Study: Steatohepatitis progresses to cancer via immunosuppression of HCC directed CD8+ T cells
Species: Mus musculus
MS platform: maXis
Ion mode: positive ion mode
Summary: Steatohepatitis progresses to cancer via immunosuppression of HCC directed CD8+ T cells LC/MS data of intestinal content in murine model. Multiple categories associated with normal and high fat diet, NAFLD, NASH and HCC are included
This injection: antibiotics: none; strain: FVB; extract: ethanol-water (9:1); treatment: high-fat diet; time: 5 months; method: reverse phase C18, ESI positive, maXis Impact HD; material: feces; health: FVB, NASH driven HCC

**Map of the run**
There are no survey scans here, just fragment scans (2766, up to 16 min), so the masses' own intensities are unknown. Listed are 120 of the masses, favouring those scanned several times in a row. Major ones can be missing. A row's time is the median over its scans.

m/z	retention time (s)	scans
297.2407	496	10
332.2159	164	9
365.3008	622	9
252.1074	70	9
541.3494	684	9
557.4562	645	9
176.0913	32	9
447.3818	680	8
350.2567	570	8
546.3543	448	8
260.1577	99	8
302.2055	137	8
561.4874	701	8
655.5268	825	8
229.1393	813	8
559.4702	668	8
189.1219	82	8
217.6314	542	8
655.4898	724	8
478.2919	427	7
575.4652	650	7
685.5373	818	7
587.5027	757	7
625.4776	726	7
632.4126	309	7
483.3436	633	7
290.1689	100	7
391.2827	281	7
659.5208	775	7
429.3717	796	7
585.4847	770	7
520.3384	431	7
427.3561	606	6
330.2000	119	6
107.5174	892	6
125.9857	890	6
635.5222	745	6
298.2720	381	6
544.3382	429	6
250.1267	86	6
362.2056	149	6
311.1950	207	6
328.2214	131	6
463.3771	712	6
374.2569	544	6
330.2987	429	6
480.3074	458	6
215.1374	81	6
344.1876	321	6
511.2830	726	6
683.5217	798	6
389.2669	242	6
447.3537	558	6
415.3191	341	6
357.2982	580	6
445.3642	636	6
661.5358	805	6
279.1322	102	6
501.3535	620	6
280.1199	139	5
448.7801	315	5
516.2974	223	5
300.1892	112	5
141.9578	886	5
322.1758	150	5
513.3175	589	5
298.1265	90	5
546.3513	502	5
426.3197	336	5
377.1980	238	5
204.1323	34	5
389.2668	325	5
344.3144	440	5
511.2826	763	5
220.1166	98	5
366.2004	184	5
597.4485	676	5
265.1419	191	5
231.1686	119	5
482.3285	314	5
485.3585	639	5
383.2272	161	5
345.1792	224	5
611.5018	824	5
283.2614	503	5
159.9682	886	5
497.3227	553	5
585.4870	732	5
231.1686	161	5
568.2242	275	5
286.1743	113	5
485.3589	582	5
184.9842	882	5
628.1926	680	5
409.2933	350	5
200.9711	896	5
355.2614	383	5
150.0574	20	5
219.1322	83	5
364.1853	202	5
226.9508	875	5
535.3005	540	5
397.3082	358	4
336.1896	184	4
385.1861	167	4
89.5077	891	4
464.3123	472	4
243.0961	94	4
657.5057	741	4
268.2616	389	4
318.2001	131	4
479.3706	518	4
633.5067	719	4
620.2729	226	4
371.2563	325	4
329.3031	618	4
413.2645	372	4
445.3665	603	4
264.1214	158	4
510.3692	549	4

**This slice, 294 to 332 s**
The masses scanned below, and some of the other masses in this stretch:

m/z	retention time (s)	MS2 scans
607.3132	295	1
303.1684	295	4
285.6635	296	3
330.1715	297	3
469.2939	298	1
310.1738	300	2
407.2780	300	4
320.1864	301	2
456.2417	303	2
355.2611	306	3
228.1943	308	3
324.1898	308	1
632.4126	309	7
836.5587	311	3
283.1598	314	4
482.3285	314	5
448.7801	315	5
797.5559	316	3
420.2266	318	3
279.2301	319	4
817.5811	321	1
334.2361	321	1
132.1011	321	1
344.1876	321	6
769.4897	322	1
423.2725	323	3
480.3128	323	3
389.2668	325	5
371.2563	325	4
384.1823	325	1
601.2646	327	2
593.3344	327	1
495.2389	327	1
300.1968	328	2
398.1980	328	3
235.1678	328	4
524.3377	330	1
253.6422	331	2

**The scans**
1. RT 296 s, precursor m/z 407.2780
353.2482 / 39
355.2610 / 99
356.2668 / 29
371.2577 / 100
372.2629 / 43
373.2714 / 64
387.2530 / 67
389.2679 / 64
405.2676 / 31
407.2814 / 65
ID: C24H39O5+; most likely C24H38O5 as [M+H]+. No structure assigned.

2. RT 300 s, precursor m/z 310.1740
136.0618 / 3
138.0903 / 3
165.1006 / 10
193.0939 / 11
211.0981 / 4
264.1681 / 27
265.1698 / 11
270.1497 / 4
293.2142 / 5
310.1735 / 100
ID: Tentative composition C15H24N3O4+. A better scan would help confirm this.
Peak formulas, by exact mass:
  m/z 138.0903 C8H12NO+ (loss of C7H12N2O3)
  m/z 165.1006 C9H13N2O+ (loss of C6H11NO3)
  m/z 264.1681 C14H22N3O2+ (loss of CH2O2)
  m/z 310.1735 C15H24N3O4+ precursor

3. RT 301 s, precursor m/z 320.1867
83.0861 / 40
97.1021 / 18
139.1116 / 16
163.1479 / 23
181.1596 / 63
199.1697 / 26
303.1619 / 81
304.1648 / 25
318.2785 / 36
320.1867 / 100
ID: Tentative composition C15H30NO4S+. A better scan would help confirm this.
Peak formulas, by exact mass:
  m/z 83.0861 C6H11+
  m/z 97.1021 C7H13+
  m/z 139.1116 C9H15O+ (loss of C6H15NO3S)
  m/z 163.1479 C12H19+
  m/z 199.1697 C12H23O2+ (loss of C3H7NO2S)
  m/z 303.1619 C15H27O4S+ (loss of NH3)
  m/z 320.1867 C15H30NO4S+ precursor

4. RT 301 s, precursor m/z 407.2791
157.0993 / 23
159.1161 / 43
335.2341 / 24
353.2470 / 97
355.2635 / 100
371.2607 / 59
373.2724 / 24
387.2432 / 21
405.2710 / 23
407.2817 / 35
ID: The ion is C24H39O5+.

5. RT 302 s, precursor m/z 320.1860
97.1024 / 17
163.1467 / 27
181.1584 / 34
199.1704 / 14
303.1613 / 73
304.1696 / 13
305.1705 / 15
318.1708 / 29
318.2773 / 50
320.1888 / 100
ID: Formula: undetermined. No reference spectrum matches.

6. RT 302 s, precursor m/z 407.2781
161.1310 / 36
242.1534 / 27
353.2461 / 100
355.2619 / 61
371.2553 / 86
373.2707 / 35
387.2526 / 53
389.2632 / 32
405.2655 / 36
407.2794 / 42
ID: C24H39O5+; most likely C24H38O5 as [M+H]+. No structure assigned.
Peak formulas, by exact mass:
  m/z 161.1310 C12H17+
  m/z 353.2461 C24H33O2+ (loss of 3 H2O)
  m/z 371.2553 C24H35O3+ (loss of 2 H2O)
  m/z 389.2632 C24H37O4+ (loss of H2O)
  m/z 407.2794 C24H39O5+ precursor

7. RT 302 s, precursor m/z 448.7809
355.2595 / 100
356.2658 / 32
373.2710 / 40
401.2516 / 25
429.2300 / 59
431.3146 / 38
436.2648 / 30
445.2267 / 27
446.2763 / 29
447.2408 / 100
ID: Formula: undetermined. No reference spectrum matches.

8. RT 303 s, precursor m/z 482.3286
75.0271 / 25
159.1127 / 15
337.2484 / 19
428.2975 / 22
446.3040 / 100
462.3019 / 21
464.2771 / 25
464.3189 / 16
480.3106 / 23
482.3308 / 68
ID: [M+H]+ of C27H47NO4S; a weak lead is CSCCNC(=O)CCC(C)C1CCC2C3C(O)CC4CC(O)CCC4(C)C3CC(O)C12C or something close to it. A better scan would help confirm this.
Ranked candidates for C27H47NO4S [M+H]+:
  CSCCNC(=O)CCC(C)C1CCC2C3C(O)CC4CC(O)CCC4(C)C3CC(O)C12C 0.37
  CSCCNC(=O)CCC(C)C1CCC2C3C(O)C(O)C4CC(O)CCC4(C)C3CCC12C 0.11
  something else 0.52
Peak formulas, by exact mass:
  m/z 75.0271 C3H7S+
  m/z 337.2484 C24H33O+
  m/z 428.2975 C27H42NOS+ (loss of 3 H2O)
  m/z 446.3040 C27H44NO2S+ (loss of 2 H2O)
  m/z 464.3189 C27H46NO3S+ (loss of H2O)
  m/z 482.3308 C27H48NO4S+ precursor

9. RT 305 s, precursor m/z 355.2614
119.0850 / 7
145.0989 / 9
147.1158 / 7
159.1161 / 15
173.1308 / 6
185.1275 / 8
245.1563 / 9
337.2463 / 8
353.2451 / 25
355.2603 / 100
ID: The ion is C24H35O2+. Likely class: Steroids and steroid derivatives.
Peak formulas, by exact mass:
  m/z 119.0850 C9H11+
  m/z 145.0989 C11H13+
  m/z 147.1158 C11H15+
  m/z 159.1161 C12H15+ (loss of C12H20O2)
  m/z 173.1308 C13H17+ (loss of C11H18O2)
  m/z 355.2603 C24H35O2+ precursor

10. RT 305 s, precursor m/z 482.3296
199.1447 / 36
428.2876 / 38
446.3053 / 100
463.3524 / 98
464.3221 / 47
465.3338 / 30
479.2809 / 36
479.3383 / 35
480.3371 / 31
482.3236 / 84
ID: The ion is C27H48NO4S+. A better scan would help confirm this.

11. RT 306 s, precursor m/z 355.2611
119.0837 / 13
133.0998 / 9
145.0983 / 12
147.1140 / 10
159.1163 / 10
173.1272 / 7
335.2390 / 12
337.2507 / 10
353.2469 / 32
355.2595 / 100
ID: Tentative composition C24H35O2+.

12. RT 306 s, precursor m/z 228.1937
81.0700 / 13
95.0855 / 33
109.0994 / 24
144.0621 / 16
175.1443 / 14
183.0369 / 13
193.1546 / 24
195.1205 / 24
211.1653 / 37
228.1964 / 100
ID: Tentative composition C13H26NO2+.

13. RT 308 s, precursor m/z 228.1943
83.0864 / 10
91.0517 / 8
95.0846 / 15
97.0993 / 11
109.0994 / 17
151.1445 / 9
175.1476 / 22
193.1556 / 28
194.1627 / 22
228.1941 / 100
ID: The ion is C13H26NO2+.

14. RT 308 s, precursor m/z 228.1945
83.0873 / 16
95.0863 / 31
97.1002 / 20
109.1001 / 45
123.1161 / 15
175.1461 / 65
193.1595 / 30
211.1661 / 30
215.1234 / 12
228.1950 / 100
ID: The ion is C13H26NO2+.
Peak formulas, by exact mass:
  m/z 95.0863 C7H11+ (loss of C6H15NO2)
  m/z 97.1002 C7H13+ (loss of C6H13NO2)
  m/z 109.1001 C8H13+ (loss of C5H13NO2)
  m/z 123.1161 C9H15+ (loss of C4H11NO2)
  m/z 175.1461 C13H19+ (loss of 2 H2O + NH3)
  m/z 193.1595 C13H21O+ (loss of H2O + NH3)
  m/z 211.1661 C13H23O2+ (loss of NH3)
  m/z 228.1950 C13H26NO2+ precursor

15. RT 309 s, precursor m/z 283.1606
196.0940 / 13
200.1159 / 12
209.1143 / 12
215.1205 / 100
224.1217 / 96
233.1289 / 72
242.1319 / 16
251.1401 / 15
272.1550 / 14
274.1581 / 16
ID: Tentative composition C12H24N2NaO4+. A better scan would help confirm this. Much of the strong signal is not assigned to this ion.

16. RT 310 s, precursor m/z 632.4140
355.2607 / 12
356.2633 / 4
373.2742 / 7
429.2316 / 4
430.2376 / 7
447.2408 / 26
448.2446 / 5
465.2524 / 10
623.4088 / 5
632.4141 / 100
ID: Formula: undetermined. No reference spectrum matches.

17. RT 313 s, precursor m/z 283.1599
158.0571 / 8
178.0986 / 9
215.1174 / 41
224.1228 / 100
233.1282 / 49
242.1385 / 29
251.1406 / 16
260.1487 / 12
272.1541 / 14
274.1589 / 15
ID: Tentative composition C12H24N2NaO4+. A better scan would help confirm this.

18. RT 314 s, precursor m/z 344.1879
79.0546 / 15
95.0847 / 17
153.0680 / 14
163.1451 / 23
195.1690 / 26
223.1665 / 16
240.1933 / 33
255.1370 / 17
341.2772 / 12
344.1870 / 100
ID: Tentative composition C17H30NO4S+. A better scan would help confirm this.

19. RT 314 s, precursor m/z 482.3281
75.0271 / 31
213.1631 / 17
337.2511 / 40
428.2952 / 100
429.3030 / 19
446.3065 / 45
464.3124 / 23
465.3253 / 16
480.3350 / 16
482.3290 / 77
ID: [M+H]+ of C27H47NO4S; a weak lead is CSCCNC(=O)CCC(C)C1CCC2C3C(O)CC4CC(O)CCC4(C)C3CC(O)C12C or something close to it. A better scan would help confirm this.
Ranked candidates for C27H47NO4S [M+H]+:
  CSCCNC(=O)CCC(C)C1CCC2C3C(O)CC4CC(O)CCC4(C)C3CC(O)C12C 0.37
  CSCCNC(=O)CCC(C)C1CCC2C3C(O)C(O)C4CC(O)CCC4(C)C3CCC12C 0.11
  something else 0.52
Peak formulas, by exact mass:
  m/z 75.0271 C3H7S+
  m/z 213.1631 C16H21+
  m/z 428.2952 C27H42NOS+ (loss of 3 H2O)
  m/z 429.3030 C24H45O4S+ (loss of C3H3N)
  m/z 446.3065 C27H44NO2S+ (loss of 2 H2O)
  m/z 464.3124 C27H46NO3S+ (loss of H2O)
  m/z 482.3290 C27H48NO4S+ precursor

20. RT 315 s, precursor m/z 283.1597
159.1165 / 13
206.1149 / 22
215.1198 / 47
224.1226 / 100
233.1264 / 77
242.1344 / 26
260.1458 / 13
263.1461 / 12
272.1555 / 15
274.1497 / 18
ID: Tentative composition C12H24N2NaO4+. A better scan would help confirm this.
Peak formulas, by exact mass:
  m/z 224.1226 C10H19NNaO3+ (loss of C2H5NO)
  m/z 242.1344 C10H21NNaO4+ (loss of C2H3N)

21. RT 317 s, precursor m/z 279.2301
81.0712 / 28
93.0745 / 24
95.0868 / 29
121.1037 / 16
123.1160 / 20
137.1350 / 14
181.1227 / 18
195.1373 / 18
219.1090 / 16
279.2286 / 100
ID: The ion is C18H31O2+. A better scan would help confirm this.

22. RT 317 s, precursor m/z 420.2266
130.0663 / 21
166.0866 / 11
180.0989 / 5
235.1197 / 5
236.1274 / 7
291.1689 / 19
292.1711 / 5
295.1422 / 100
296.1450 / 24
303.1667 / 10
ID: Tentative composition C25H30N3O3+.
Peak formulas, by exact mass:
  m/z 166.0866 C9H12NO2+
  m/z 236.1274 C13H18NO3+ (loss of C12H12N2)
  m/z 291.1689 C16H23N2O3+ (loss of C9H7N)
  m/z 295.1422 C18H19N2O2+ (loss of C7H11NO)
  m/z 303.1667 C17H23N2O3+ (loss of C8H7N)

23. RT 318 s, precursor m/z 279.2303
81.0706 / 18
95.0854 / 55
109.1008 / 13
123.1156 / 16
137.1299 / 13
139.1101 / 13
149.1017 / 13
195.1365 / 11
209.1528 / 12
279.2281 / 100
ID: The ion is C18H31O2+.
Peak formulas, by exact mass:
  m/z 81.0706 C6H9+ (loss of C12H22O2)
  m/z 95.0854 C7H11+ (loss of C11H20O2)
  m/z 109.1008 C8H13+ (loss of C10H18O2)
  m/z 123.1156 C9H15+ (loss of C9H16O2)
  m/z 139.1101 C9H15O+ (loss of C9H16O)
  m/z 195.1365 C12H19O2+ (loss of C6H12)
  m/z 209.1528 C13H21O2+ (loss of C5H10)
  m/z 279.2281 C18H31O2+ precursor

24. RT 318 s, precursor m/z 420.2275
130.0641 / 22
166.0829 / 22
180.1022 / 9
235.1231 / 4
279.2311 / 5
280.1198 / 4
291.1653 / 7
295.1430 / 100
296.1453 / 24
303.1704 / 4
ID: Tentative composition C25H30N3O3+.
Peak formulas, by exact mass:
  m/z 130.0641 C9H8N+
  m/z 180.1022 C10H14NO2+
  m/z 235.1231 C16H15N2+ (loss of C9H15NO3)
  m/z 295.1430 C18H19N2O2+ (loss of C7H11NO)

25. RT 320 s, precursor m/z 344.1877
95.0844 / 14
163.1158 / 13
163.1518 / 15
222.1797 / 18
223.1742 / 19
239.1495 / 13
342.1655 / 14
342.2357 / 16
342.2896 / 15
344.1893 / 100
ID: Tentative composition C17H30NO4S+. A better scan would help confirm this.

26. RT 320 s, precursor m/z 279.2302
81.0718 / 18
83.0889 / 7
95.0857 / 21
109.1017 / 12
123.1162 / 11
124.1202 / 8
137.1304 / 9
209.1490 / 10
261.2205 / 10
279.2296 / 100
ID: The ion is C18H31O2+.

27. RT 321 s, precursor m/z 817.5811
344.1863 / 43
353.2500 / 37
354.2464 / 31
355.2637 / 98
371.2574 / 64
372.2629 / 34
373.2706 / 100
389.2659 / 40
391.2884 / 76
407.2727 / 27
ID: Tentative composition C48H81O10+.
Ranked candidates for C24H40O5 [2M+H]+:
  Muricholic acid, CC(CCC(=O)O)C1CCC2C3C(O)C(O)C4CC(O)CCC4(C)C3CCC12C 0.21
  something else 0.79
Peak formulas, by exact mass:
  m/z 353.2500 C17H37O7+
  m/z 355.2637 C24H35O2+
  m/z 371.2574 C24H35O3+
  m/z 373.2706 C24H37O3+
  m/z 389.2659 C24H37O4+
  m/z 407.2727 C31H35+

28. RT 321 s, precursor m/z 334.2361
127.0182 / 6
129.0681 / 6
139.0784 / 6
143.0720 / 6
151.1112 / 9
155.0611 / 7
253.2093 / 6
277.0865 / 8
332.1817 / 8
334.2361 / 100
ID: Tentative composition C20H32NO3+.

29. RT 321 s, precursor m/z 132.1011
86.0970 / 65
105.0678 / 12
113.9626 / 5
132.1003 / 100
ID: C6H14NO2+; most likely C6H13NO2 as [M+H]+. No structure assigned.
Peak formulas, by exact mass:
  m/z 86.0970 C5H12N+ (loss of CH2O2)
  m/z 132.1003 C6H14NO2+ precursor

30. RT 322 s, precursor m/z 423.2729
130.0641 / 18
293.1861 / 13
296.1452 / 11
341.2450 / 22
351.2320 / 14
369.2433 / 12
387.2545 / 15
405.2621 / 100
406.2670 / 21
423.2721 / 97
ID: C24H39O6+; most likely C24H38O6 as [M+H]+. No structure assigned.
Peak formulas, by exact mass:
  m/z 293.1861 C21H25O+
  m/z 341.2450 C23H33O2+
  m/z 351.2320 C24H31O2+
  m/z 369.2433 C24H33O3+ (loss of 3 H2O)
  m/z 387.2545 C24H35O4+ (loss of 2 H2O)
  m/z 405.2621 C24H37O5+ (loss of H2O)
  m/z 423.2721 C24H39O6+ precursor

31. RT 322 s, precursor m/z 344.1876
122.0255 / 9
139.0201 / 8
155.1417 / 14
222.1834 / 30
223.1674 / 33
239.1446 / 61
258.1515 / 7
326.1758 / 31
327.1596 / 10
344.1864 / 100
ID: C17H30NO4S+; most likely C17H29NO4S as [M+H]+. No structure assigned.
Peak formulas, by exact mass:
  m/z 122.0255 C3H8NO2S+
  m/z 139.0201 C7H7OS+
  m/z 155.1417 C10H19O+ (loss of C7H11NO3S)
  m/z 222.1834 C14H24NO+ (loss of C3H6O3S)
  m/z 223.1674 C14H23O2+ (loss of C3H7NO2S)
  m/z 239.1446 C14H23OS+ (loss of C3H7NO3)
  m/z 258.1515 C13H24NO2S+ (loss of C4H6O2)
  m/z 326.1758 C17H28NO3S+ (loss of H2O)
  m/z 327.1596 C17H27O4S+ (loss of NH3)
  m/z 344.1864 C17H30NO4S+ precursor

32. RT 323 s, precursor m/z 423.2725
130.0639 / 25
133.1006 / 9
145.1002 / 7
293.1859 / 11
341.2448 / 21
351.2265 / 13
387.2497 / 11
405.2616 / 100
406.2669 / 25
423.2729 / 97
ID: C24H39O6+; most likely C24H38O6 as [M+H]+. No structure assigned.
Peak formulas, by exact mass:
  m/z 133.1006 C10H13+
  m/z 145.1002 C11H13+
  m/z 293.1859 C21H25O+
  m/z 341.2448 C23H33O2+
  m/z 387.2497 C24H35O4+ (loss of 2 H2O)
  m/z 405.2616 C24H37O5+ (loss of H2O)
  m/z 423.2729 C24H39O6+ precursor

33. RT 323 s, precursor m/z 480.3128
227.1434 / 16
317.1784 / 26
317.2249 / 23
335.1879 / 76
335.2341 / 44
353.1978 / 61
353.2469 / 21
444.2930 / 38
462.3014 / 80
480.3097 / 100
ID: [M+H]+ of C27H45NO4S; a weak lead is CSCCNC(=O)CCC(C)C1CCC2C3C(=O)CC4CC(O)CCC4(C)C3CC(O)C12C or something close to it.
Ranked candidates for C27H45NO4S [M+H]+:
  CSCCNC(=O)CCC(C)C1CCC2C3C(=O)CC4CC(O)CCC4(C)C3CC(O)C12C 0.42
  something else 0.58
Peak formulas, by exact mass:
  m/z 317.1784 C16H29O4S+ (loss of C11H17N)
  m/z 317.2249 C24H29+
  m/z 335.2341 C24H31O+
  m/z 444.2930 C27H42NO2S+ (loss of 2 H2O)
  m/z 462.3014 C27H44NO3S+ (loss of H2O)
  m/z 480.3097 C27H46NO4S+ precursor

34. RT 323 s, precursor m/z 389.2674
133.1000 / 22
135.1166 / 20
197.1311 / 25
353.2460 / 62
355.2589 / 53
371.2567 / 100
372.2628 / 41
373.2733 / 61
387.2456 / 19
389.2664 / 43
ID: Tentative composition C24H37O4+.
Ranked candidates for C24H36O4 [M+H]+:
  3,12-Diketocholanic acid, CC(CCC(=O)O)C1CCC2C3CCC4CC(=O)CCC4(C)C3CC(=O)C12C 0.10
  3,11-Dioxo-5beta-cholan-24-oic Acid, CC(CCC(=O)O)C1CCC2C3CCC4CC(=O)CCC4(C)C3C(=O)CC12C 0.09
  something else 0.81
Peak formulas, by exact mass:
  m/z 133.1000 C10H13+
  m/z 135.1166 C10H15+
  m/z 197.1311 C15H17+ (loss of C9H20O4)
  m/z 353.2460 C24H33O2+ (loss of 2 H2O)
  m/z 371.2567 C24H35O3+ (loss of H2O)
  m/z 389.2664 C24H37O4+ precursor

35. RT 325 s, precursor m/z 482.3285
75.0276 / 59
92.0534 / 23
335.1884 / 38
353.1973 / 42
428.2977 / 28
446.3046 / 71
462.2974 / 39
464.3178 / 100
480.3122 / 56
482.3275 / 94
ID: C27H48NO4S+; most likely C27H47NO4S as [M+H]+. No structure assigned.
Ranked candidates for C27H47NO4S [M+H]+:
  CSCCNC(=O)CCC(C)C1CCC2C3C(O)C(O)C4CC(O)CCC4(C)C3CCC12C 0.26
  CSCCNC(=O)CCC(C)C1CCC2C3C(O)CC4CC(O)CCC4(C)C3CC(O)C12C 0.11
  CSCCNC1CCC2(C)C(C1)CC(O)C1C2CC(O)C2(C)C(C(C)CCC(=O)O)CCC12 0.07
  something else 0.56
Peak formulas, by exact mass:
  m/z 92.0534 C3H10NS+
  m/z 428.2977 C27H42NOS+ (loss of 3 H2O)
  m/z 446.3046 C27H44NO2S+ (loss of 2 H2O)
  m/z 464.3178 C27H46NO3S+ (loss of H2O)
  m/z 482.3275 C27H48NO4S+ precursor

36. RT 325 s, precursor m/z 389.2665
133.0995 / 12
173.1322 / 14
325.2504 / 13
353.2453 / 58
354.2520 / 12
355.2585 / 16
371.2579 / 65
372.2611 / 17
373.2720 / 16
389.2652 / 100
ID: The ion is C24H37O4+.
Peak formulas, by exact mass:
  m/z 133.0995 C10H13+
  m/z 173.1322 C13H17+
  m/z 325.2504 C23H33O+ (loss of CH2O2 + H2O)
  m/z 353.2453 C24H33O2+ (loss of 2 H2O)
  m/z 371.2579 C24H35O3+ (loss of H2O)
  m/z 389.2652 C24H37O4+ precursor

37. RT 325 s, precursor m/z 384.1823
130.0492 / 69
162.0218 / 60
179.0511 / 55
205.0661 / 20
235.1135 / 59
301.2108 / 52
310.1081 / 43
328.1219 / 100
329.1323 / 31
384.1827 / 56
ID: Tentative composition C19H30NO5S+. Another ion of the same compound would help confirm this.
Peak formulas, by exact mass:
  m/z 130.0492 C5H8NO3+
  m/z 162.0218 C5H8NO3S+
  m/z 179.0511 C10H11OS+
  m/z 205.0661 C12H13OS+ (loss of C7H17NO4)
  m/z 235.1135 C14H19OS+ (loss of C5H11NO4)
  m/z 310.1081 C15H20NO4S+ (loss of C4H10O)
  m/z 328.1219 C15H22NO5S+ (loss of C4H8)
  m/z 384.1827 C19H30NO5S+ precursor

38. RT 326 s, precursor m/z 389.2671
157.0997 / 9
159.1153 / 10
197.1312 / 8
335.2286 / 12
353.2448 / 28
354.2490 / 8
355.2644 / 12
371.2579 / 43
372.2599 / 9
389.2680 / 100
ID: The ion is C24H37O4+.
Peak formulas, by exact mass:
  m/z 157.0997 C12H13+
  m/z 159.1153 C12H15+
  m/z 197.1312 C15H17+ (loss of C9H20O4)
  m/z 353.2448 C24H33O2+ (loss of 2 H2O)
  m/z 371.2579 C24H35O3+ (loss of H2O)
  m/z 389.2680 C24H37O4+ precursor

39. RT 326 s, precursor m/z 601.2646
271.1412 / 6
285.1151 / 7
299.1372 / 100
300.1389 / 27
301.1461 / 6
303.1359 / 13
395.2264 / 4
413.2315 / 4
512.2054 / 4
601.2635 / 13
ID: C33H37N4O7+; most likely C33H36N4O7 as [M+H]+. No structure assigned. Likely class: Tetrapyrroles and derivatives.
Peak formulas, by exact mass:
  m/z 285.1151 C11H17N4O5+
  m/z 299.1372 C17H19N2O3+
  m/z 301.1461 C19H17N4+
  m/z 303.1359 C21H19O2+
  m/z 512.2054 C31H30NO6+ (loss of C2H7N3O)
  m/z 601.2635 C33H37N4O7+ precursor

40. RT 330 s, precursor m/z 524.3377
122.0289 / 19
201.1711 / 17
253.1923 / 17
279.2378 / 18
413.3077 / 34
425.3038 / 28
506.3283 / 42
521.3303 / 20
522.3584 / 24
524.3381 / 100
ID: Precursor loses H2O to 506.3283. Formula: undetermined. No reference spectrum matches.

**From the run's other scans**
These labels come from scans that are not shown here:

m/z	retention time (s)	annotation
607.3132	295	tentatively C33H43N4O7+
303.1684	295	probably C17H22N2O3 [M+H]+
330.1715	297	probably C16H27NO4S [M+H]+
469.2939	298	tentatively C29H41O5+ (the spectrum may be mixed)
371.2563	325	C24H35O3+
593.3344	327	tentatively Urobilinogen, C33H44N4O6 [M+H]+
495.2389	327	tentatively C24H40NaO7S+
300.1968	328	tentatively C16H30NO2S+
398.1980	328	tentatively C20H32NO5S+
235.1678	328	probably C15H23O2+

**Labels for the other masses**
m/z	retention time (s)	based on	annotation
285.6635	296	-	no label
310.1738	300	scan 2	tentatively C15H24N3O4+
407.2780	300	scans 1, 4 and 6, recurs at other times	probably C24H38O5 [M+H]+ (perhaps background, or a peak's tail)
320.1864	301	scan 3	tentatively C15H30NO4S+
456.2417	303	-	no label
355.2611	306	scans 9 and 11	C24H35O2+
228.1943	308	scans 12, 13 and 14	tentatively C13H26NO2+
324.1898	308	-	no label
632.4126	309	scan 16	no label
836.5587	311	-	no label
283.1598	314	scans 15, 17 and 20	tentatively C12H24N2NaO4+ (the spectrum may be mixed)
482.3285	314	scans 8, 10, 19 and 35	tentatively CSCCNC(=O)CCC(C)C1CCC2C3C(O)CC4CC(O)CCC4(C)C3CC(O)C12C or an isomer, C27H47NO4S [M+H]+
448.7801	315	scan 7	no label
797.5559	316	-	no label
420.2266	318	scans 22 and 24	tentatively C25H30N3O3+
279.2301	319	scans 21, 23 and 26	probably C18H31O2+
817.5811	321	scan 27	tentatively C48H81O10+
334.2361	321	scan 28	tentatively C20H32NO3+
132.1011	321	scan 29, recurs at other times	probably C6H13NO2 [M+H]+ (perhaps background, or a peak's tail)
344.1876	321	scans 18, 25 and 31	probably C17H29NO4S [M+H]+
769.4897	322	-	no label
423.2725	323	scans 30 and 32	probably C24H38O6 [M+H]+
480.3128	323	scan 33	tentatively CSCCNC(=O)CCC(C)C1CCC2C3C(=O)CC4CC(O)CCC4(C)C3CC(O)C12C or an isomer, C27H45NO4S [M+H]+
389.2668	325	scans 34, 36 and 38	tentatively C24H37O4+
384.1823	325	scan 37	tentatively C19H30NO5S+
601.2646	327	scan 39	probably C33H36N4O7 [M+H]+
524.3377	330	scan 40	no label
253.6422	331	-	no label